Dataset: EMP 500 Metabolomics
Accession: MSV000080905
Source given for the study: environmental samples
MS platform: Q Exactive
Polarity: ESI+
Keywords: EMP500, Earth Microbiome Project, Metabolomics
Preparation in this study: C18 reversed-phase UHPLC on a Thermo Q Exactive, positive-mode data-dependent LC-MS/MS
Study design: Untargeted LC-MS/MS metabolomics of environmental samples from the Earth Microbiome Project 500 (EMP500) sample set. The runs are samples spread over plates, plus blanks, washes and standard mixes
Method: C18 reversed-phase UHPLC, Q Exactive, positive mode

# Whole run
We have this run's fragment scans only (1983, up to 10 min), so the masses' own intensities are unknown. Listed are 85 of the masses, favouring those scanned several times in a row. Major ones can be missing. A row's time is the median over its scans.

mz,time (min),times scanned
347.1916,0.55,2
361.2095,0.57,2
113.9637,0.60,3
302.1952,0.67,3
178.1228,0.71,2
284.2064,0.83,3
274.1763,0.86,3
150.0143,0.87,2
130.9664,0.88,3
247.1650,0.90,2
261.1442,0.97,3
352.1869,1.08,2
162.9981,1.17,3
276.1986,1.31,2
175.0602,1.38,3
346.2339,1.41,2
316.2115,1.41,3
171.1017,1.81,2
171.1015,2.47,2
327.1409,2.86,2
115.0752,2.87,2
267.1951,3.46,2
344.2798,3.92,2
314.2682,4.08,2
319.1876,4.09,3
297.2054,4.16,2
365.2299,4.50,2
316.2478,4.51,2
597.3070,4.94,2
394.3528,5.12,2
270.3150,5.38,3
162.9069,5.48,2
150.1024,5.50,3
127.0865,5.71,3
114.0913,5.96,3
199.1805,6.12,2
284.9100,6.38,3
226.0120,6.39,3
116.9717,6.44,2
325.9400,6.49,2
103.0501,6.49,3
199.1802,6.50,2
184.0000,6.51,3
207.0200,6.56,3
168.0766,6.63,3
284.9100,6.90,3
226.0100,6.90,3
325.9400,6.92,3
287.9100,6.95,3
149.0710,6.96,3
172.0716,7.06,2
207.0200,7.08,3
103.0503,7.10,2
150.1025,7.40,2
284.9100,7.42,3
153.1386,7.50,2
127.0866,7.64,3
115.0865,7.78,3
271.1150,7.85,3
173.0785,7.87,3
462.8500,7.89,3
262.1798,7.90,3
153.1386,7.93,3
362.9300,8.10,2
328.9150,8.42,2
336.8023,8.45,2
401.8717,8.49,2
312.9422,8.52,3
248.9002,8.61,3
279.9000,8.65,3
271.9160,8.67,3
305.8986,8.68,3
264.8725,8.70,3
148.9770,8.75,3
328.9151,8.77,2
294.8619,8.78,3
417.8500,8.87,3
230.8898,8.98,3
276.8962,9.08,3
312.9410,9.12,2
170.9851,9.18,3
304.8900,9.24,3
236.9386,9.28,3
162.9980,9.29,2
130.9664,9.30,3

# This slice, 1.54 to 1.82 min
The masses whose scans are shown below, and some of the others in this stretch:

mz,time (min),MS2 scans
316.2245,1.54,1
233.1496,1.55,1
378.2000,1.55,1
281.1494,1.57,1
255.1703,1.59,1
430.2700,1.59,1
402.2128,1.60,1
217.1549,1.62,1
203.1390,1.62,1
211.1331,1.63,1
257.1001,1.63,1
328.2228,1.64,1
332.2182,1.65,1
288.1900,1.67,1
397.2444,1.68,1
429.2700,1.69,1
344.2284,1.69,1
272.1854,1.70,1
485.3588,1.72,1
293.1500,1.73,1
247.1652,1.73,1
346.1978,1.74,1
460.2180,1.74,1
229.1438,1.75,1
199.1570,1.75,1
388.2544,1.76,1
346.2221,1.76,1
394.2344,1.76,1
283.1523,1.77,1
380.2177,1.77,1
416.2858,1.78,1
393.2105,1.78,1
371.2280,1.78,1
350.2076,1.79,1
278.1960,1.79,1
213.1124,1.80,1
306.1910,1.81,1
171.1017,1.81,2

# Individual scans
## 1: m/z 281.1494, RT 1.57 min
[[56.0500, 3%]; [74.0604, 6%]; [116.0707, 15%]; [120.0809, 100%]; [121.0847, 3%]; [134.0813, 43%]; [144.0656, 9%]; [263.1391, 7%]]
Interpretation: Likely formula C14H20N2O4 ([M+H]+, ion C14H21N2O4+). Confidence 1.00. Class: Carboxylic acids and derivatives.
Peak assignments:
74.0604 C3H8NO+
116.0707 C5H10NO2+
120.0809 C8H10N+
134.0813 C5H12NO3+
144.0656 C6H10NO3+
263.1391 C14H19N2O3+ loss of H2O
Candidates for C14H20N2O4 [M+H]+, with the chance of each:
COC(=O)C(NC(=O)C(N)Cc1ccccc1)C(C)O (in silico), p=21%
other, p=79%

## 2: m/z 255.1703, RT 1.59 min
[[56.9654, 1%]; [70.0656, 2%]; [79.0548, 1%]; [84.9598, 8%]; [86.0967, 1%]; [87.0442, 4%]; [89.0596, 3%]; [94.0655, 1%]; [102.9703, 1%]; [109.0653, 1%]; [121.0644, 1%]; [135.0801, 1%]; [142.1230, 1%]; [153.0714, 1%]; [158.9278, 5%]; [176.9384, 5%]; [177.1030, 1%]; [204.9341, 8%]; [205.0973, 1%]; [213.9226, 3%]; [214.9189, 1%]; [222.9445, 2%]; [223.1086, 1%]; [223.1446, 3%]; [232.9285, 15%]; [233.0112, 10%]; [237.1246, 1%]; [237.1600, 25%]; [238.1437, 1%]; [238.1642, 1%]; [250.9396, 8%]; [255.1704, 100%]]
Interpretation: Ion formula probably C13H23N2O3+.

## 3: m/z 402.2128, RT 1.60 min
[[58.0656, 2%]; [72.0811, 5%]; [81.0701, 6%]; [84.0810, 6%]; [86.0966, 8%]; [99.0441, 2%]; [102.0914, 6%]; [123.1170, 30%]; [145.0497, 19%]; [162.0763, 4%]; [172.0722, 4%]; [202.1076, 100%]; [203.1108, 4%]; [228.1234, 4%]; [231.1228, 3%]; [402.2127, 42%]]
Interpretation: Likely formula C19H31NO8 ([M+H]+, ion C19H32NO8+). Confidence 0.97. Class: Carboxylic acids and derivatives.
Peak assignments:
72.0811 C4H10N+
81.0701 C6H9+
84.0810 C5H10N+
86.0966 C5H12N+
102.0914 C5H12NO+
123.1170 C9H15+
145.0497 C6H9O4+
162.0763 C6H12NO4+
202.1076 C9H16NO4+
228.1234 C11H18NO4+
402.2127 precursor
Candidates for C19H31NO8 [M+H]+, with the chance of each:
CC1(C)CC(OC(=O)CCC(=O)O)CC(C)(C)N1CCOC(=O)CCC(=O)O (in silico), p=22%
other, p=78%

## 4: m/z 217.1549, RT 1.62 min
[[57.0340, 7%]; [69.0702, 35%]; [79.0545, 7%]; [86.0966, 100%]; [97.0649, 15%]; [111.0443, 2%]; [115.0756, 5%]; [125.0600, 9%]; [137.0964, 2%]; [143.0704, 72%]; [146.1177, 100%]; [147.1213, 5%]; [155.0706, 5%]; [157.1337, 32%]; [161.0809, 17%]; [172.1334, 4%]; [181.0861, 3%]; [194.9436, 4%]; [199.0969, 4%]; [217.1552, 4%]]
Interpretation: Likely formula C10H20N2O3 ([M+H]+, ion C10H21N2O3+). Confidence 0.92. Class: Carboxylic acids and derivatives.
Peak assignments:
57.0340 C3H5O+
69.0702 C5H9+
79.0545 C6H7+
86.0966 C5H12N+
97.0649 C6H9O+
115.0756 C6H11O2+
125.0600 C7H9O2+
143.0704 C7H11O3+ loss of C3H10N2
146.1177 C7H16NO2+ loss of C3H5NO
157.1337 C8H17N2O+ loss of C2H4O2
172.1334 C9H18NO2+ loss of CH3NO
217.1552 precursor

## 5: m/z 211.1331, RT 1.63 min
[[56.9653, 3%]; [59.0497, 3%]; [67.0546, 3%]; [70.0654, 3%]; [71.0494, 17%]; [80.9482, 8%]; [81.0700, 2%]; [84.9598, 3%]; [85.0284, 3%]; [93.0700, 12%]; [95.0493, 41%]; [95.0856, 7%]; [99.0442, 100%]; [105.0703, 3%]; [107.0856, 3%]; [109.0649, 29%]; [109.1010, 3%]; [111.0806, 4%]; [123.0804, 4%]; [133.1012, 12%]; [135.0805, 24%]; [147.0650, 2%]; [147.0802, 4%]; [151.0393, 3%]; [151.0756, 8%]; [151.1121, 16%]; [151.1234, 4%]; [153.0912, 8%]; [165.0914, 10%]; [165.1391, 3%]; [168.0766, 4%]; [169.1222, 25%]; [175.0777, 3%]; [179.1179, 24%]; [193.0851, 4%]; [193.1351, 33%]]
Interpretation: The ion is C12H19O3+. Confidence 1.00.
Peak assignments:
71.0494 C4H7O+
93.0700 C7H9+
95.0493 C6H7O+
95.0856 C7H11+
99.0442 C5H7O2+
109.0649 C7H9O+
123.0804 C8H11O+ loss of C4H8O2
133.1012 C10H13+ loss of C2H6O3
135.0805 C9H11O+ loss of C3H8O2
151.0756 C9H11O2+ loss of C3H8O
151.1121 C10H15O+ loss of C2H4O2
153.0912 C9H13O2+ loss of C3H6O
165.0914 C10H13O2+ loss of C2H6O
169.1222 C10H17O2+ loss of C2H2O

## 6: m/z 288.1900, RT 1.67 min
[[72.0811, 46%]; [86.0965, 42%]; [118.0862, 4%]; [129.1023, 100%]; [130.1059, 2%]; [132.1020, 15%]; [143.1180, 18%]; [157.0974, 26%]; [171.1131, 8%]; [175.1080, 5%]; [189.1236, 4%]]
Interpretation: Likely formula C13H25N3O4 ([M+H]+, ion C13H26N3O4+). Confidence 0.99. Class: Carboxylic acids and derivatives.
Peak assignments:
72.0811 C4H10N+
86.0965 C5H12N+
129.1023 C6H13N2O+
132.1020 C6H14NO2+
143.1180 C7H15N2O+
157.0974 C7H13N2O2+
171.1131 C8H15N2O2+
175.1080 C7H15N2O3+
Candidates for C13H25N3O4 [M+H]+, with the chance of each:
Gly-Val-Leu, CC(C)CC(NC(=O)C(NC(=O)CN)C(C)C)C(=O)O, p=32%
Gly-Val-Ile, CCC(C)C(NC(=O)C(NC(=O)CN)C(C)C)C(=O)O, p=7%
other, p=61%

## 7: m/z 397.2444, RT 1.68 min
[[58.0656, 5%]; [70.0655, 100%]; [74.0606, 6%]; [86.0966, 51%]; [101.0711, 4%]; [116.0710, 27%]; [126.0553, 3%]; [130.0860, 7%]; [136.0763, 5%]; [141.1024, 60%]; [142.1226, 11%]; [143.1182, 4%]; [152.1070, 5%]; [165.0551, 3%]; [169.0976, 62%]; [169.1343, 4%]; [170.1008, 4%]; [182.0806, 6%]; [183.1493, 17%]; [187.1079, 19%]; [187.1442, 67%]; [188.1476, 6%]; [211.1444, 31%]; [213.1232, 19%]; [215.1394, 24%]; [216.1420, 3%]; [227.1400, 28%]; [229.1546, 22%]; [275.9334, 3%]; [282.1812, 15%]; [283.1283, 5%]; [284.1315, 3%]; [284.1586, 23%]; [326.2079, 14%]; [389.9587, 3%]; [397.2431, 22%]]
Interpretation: Likely formula C19H32N4O5 ([M+H]+, ion C19H33N4O5+). Confidence 0.97. Class: Polypeptides.
Peak assignments:
58.0656 C3H8N+
70.0655 C4H8N+
74.0606 C3H8NO+
86.0966 C5H12N+
116.0710 C5H10NO2+
130.0860 C6H12NO2+
136.0763 C8H10NO+
141.1024 C7H13N2O+
142.1226 C8H16NO+
143.1182 C7H15N2O+
152.1070 C9H14NO+
169.0976 C8H13N2O2+
182.0806 C9H12NO3+
183.1493 C10H19N2O+
187.1079 C8H15N2O3+
187.1442 C9H19N2O2+
211.1444 C11H19N2O2+
213.1232 C10H17N2O3+
215.1394 C10H19N2O3+
227.1400 C11H19N2O3+
229.1546 C11H21N2O3+
282.1812 C14H24N3O3+
283.1283 C13H19N2O5+
326.2079 C16H28N3O4+ loss of C3H5NO
397.2431 precursor
Candidates for C19H32N4O5 [M+H]+, with the chance of each:
CC(C)CC(N)C(=O)N1CCCC1C(=O)NC(C)C(=O)N1CCCC1C(=O)O (in silico), p=12%
CCC(C)C(N)C(=O)N1CCCC1C(=O)NC(C)C(=O)N1CCCC1C(=O)O (in silico), p=4%
other, p=84%

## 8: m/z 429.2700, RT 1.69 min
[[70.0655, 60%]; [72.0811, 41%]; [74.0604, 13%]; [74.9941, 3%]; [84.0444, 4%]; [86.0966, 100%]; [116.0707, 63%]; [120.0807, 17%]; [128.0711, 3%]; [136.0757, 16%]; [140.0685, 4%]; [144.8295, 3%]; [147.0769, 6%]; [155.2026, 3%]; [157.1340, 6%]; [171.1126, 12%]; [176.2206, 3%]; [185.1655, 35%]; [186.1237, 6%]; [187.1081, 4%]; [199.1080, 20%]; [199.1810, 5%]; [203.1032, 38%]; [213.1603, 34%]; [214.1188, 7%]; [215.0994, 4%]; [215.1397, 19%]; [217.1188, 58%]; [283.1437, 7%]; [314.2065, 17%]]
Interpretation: Likely formula C20H36N4O6 ([M+H]+, ion C20H37N4O6+). Confidence 0.98.
Peak assignments:
70.0655 C4H8N+
72.0811 C4H10N+
74.0604 C3H8NO+
86.0966 C5H12N+
116.0707 C5H10NO2+
120.0807 C8H10N+
136.0757 C8H10NO+
147.0769 C5H11N2O3+
157.1340 C8H17N2O+
171.1126 C8H15N2O2+
185.1655 C10H21N2O+
186.1237 C8H16N3O2+
187.1081 C8H15N2O3+
199.1080 C9H15N2O3+
199.1810 C11H23N2O+
203.1032 C8H15N2O4+
213.1603 C11H21N2O2+
214.1188 C9H16N3O3+
215.1397 C10H19N2O3+
217.1188 C9H17N2O4+
283.1437 C17H19N2O2+
314.2065 C15H28N3O4+

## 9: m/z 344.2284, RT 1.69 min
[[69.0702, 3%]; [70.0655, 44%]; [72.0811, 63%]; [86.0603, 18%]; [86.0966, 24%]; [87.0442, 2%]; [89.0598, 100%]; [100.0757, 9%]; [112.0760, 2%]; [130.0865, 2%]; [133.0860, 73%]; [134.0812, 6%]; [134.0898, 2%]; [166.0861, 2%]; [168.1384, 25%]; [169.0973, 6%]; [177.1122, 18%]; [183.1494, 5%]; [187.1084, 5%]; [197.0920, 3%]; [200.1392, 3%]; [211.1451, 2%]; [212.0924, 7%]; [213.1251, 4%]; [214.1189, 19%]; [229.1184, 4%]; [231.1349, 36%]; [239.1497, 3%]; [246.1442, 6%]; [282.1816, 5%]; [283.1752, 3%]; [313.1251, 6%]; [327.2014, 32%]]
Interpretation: The ion is C14H34NO8+. Confidence 1.00. Class: Organooxygen compounds.
Peak assignments:
89.0598 C4H9O2+
133.0860 C6H13O3+
168.1384 C10H18NO+
177.1122 C8H17O4+
327.2014 C14H31O8+ loss of NH3

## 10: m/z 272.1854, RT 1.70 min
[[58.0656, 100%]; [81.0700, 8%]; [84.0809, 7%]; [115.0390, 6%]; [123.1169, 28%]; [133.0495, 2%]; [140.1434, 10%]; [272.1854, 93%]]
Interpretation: The ion is C14H26NO4+. Confidence 1.00. Class: Fatty Acyls.
Peak assignments:
58.0656 C3H8N+
81.0700 C6H9+
84.0809 C5H10N+
115.0390 C5H7O3+
123.1169 C9H15+
140.1434 C9H18N+
272.1854 precursor

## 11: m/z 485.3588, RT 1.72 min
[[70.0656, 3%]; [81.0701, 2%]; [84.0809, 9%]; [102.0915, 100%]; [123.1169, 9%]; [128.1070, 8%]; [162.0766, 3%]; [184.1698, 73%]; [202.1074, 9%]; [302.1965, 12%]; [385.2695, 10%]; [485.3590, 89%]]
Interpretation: Likely formula C26H48N2O6 ([M+H]+, ion C26H49N2O6+). Confidence 0.98. Class: Piperidines.
Peak assignments:
84.0809 C5H10N+
102.0915 C5H12NO+
123.1169 C9H15+
128.1070 C7H14NO+
184.1698 C11H22NO+
202.1074 C9H16NO4+
302.1965 C15H28NO5+
385.2695 C20H37N2O5+
485.3590 precursor
Candidates for C26H48N2O6 [M+H]+, with the chance of each:
CC1(C)CC(OC(=O)CCC(=O)OC2CC(C)(C)N(CCO)C(C)(C)C2)CC(C)(C)N1CCO, p=49%
CCON1C(C)(C)CC(OC(=O)CCC(=O)OC2CC(C)(C)N(OCC)C(C)(C)C2)CC1(C)C, p=5%
other, p=46%

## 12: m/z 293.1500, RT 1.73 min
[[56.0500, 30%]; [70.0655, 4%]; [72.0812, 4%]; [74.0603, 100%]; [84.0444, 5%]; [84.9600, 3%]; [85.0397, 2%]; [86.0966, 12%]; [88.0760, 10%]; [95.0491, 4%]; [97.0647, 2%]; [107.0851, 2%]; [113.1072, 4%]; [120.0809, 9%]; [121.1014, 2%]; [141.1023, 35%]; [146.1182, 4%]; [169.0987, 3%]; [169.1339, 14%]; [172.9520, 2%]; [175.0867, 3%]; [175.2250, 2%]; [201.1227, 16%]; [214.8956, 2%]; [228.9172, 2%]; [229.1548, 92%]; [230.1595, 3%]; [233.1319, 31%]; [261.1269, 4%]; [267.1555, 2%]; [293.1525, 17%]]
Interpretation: By mass alone: 169.1339 C9H17N2O+, 141.1023 C7H13N2O+, 120.0809 C8H10N+, 88.0760 C4H10NO+, 86.0966 C5H12N+, 84.0444 C4H6NO+, 74.0603 C3H8NO+, 56.0500 C3H6N+. Formula candidates: C15H21N2O4+, score 0.39.

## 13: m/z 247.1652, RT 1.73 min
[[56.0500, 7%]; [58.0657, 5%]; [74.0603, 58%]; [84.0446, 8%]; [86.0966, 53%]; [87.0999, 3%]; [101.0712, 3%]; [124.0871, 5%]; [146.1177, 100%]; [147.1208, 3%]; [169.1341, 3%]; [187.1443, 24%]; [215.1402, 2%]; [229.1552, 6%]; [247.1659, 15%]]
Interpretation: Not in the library, but it fragments like Thr-Ile (CCC(C)C(NC(=O)C(N)C(C)O)C(=O)O) offset by +14.0157 = +CH2. Formula C11H22N2O4, [M+H]+. Suggests one more CH2 (methylated form or homolog). Treat the relationship as a lead only.
Peak assignments:
56.0500 C3H6N+
58.0657 C3H8N+
74.0603 C3H8NO+
84.0446 C4H6NO+
86.0966 C5H12N+
101.0712 C4H9N2O+
146.1177 C7H16NO2+
169.1341 C9H17N2O+ loss of C2H6O3
187.1443 C9H19N2O2+ loss of C2H4O2
215.1402 C10H19N2O3+ loss of CH4O
229.1552 C11H21N2O3+ loss of H2O
247.1659 precursor

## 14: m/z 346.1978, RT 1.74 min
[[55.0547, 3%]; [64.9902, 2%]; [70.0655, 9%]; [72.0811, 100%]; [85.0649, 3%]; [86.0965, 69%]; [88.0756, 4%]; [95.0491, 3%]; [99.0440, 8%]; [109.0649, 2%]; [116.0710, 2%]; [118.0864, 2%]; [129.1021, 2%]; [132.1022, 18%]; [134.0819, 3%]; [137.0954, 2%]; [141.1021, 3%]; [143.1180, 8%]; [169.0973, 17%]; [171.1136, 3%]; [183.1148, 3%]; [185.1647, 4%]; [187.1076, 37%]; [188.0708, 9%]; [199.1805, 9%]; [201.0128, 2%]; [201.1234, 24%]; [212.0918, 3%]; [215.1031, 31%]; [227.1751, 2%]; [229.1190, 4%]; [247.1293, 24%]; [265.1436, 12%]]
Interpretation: Likely formula C15H27N3O6 ([M+H]+, ion C15H28N3O6+). Confidence 0.97. Class: Polypeptides.
Peak assignments:
70.0655 C4H8N+
72.0811 C4H10N+
86.0965 C5H12N+
88.0756 C4H10NO+
99.0440 C5H7O2+
132.1022 C6H14NO2+
143.1180 C7H15N2O+
169.0973 C8H13N2O2+
187.1076 C8H15N2O3+
188.0708 C11H10NO2+
199.1805 C11H23N2O+
201.1234 C9H17N2O3+
215.1031 C9H15N2O4+
247.1293 C10H19N2O5+ loss of C5H9NO
Candidates for C15H27N3O6 [M+H]+, with the chance of each:
Val-Asp-Ile, CCC(C)C(NC(=O)C(CC(=O)O)NC(=O)C(N)C(C)C)C(=O)O, p=9%
Val-Asp-Leu, CC(C)CC(NC(=O)C(CC(=O)O)NC(=O)C(N)C(C)C)C(=O)O, p=7%
other, p=84%

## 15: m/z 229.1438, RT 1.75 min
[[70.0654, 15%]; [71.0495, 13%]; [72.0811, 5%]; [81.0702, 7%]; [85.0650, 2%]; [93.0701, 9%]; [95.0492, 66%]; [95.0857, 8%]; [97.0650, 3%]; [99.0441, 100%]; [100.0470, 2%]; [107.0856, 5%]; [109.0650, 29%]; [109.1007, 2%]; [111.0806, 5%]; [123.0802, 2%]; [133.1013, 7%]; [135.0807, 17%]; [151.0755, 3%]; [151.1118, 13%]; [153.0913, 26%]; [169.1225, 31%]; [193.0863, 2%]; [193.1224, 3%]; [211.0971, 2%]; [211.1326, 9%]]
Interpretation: Formula C12H20O4 ([M+H]+), rings plus double bonds: 3. No structure assigned.
Peak assignments:
71.0495 C4H7O+
81.0702 C6H9+
93.0701 C7H9+
95.0492 C6H7O+
95.0857 C7H11+
99.0441 C5H7O2+
107.0856 C8H11+
109.0650 C7H9O+
111.0806 C7H11O+
133.1013 C10H13+
135.0807 C9H11O+
151.1118 C10H15O+ loss of C2H6O3
153.0913 C9H13O2+ loss of C3H8O2
169.1225 C10H17O2+ loss of C2H4O2
211.1326 C12H19O3+ loss of H2O

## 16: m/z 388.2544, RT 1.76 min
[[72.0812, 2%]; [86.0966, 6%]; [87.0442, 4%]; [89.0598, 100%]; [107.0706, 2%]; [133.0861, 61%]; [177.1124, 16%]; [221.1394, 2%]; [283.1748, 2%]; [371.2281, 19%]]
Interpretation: [M+NH4]+ of C16H34O9: Octaethylene glycol, OCCOCCOCCOCCOCCOCCOCCOCCO. Confidence 0.90. Class: Organooxygen compounds.
Peak assignments:
89.0598 C4H9O2+ (*CCOCCO)
133.0861 C6H13O3+ (*CCOCCOCCO)
177.1124 C8H17O4+ (*CCOCCOCCOCCO)
371.2281 C16H35O9+ loss of NH3
Candidates for C16H34O9 [M+NH4]+, with the chance of each:
Octaethylene glycol, OCCOCCOCCOCCOCCOCCOCCOCCO, p=90%
other, p=10%

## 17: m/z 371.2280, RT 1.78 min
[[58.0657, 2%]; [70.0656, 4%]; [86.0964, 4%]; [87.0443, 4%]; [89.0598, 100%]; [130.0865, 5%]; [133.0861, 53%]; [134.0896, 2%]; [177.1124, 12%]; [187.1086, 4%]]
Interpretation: Appears at about the same time as scan 16, and together they fit one molecule, C16H34O9, as [M+NH4]+ there and [M+H]+ here. [M+H]+ of C16H34O9, probably Octaethylene glycol, OCCOCCOCCOCCOCCOCCOCCOCCO. Confidence 0.73. Class: Organooxygen compounds.
Peak assignments:
89.0598 C4H9O2+ (*CCOCCO)
133.0861 C6H13O3+ (*CCOCCOCCO)
177.1124 C8H17O4+ (*CCOCCOCCOCCO)
Candidates for C16H34O9 [M+H]+, with the chance of each:
Octaethylene glycol, OCCOCCOCCOCCOCCOCCOCCOCCO, p=73%
other, p=27%

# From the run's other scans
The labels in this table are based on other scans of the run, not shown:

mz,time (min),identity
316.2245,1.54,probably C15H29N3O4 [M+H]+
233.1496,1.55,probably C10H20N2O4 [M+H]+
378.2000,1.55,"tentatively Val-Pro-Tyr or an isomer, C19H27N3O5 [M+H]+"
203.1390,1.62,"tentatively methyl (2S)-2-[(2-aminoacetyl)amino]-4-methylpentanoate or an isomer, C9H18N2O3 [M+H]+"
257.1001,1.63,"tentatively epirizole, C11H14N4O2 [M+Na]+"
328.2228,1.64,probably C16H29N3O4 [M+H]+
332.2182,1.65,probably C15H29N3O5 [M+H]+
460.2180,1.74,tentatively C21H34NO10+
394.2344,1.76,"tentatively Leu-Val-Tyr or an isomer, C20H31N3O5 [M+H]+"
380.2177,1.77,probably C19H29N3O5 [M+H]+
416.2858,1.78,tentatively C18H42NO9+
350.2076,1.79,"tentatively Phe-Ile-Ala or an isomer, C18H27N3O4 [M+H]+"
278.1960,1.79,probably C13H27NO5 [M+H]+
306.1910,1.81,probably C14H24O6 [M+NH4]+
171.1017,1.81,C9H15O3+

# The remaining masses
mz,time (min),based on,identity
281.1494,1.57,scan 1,probably C14H20N2O4 [M+H]+
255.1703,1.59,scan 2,tentatively C13H23N2O3+
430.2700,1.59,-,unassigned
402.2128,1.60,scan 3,probably C19H31NO8 [M+H]+
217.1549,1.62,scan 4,probably C10H20N2O3 [M+H]+
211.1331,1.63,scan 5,C12H19O3+
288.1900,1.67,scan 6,probably C13H25N3O4 [M+H]+
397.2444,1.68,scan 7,probably C19H32N4O5 [M+H]+
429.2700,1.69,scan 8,probably C20H36N4O6 [M+H]+
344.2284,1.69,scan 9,C14H34NO8+
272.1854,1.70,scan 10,C14H26NO4+
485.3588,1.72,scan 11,probably C26H48N2O6 [M+H]+
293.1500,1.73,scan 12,unassigned
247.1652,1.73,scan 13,probably C11H22N2O4 [M+H]+
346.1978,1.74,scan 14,probably C15H27N3O6 [M+H]+
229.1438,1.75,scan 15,probably C12H20O4 [M+H]+
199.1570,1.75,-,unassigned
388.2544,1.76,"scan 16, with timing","probably [M+NH4]+ of the molecule that gives 371.2280 (likely Octaethylene glycol), usually a lab contaminant"
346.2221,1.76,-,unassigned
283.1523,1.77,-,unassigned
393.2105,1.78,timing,"probably [M+Na]+ of the molecule that gives 371.2280 (likely Octaethylene glycol), usually a lab contaminant"
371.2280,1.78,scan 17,"likely Octaethylene glycol, C16H34O9 [M+H]+, usually a lab contaminant"
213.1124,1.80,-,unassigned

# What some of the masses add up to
- At 1.78 min, 3 masses probably come from one molecule, likely Octaethylene glycol (C16H34O9), usually a lab contaminant: 371.2280 [M+H]+, 393.2105 [M+Na]+ and 388.2544 [M+NH4]+.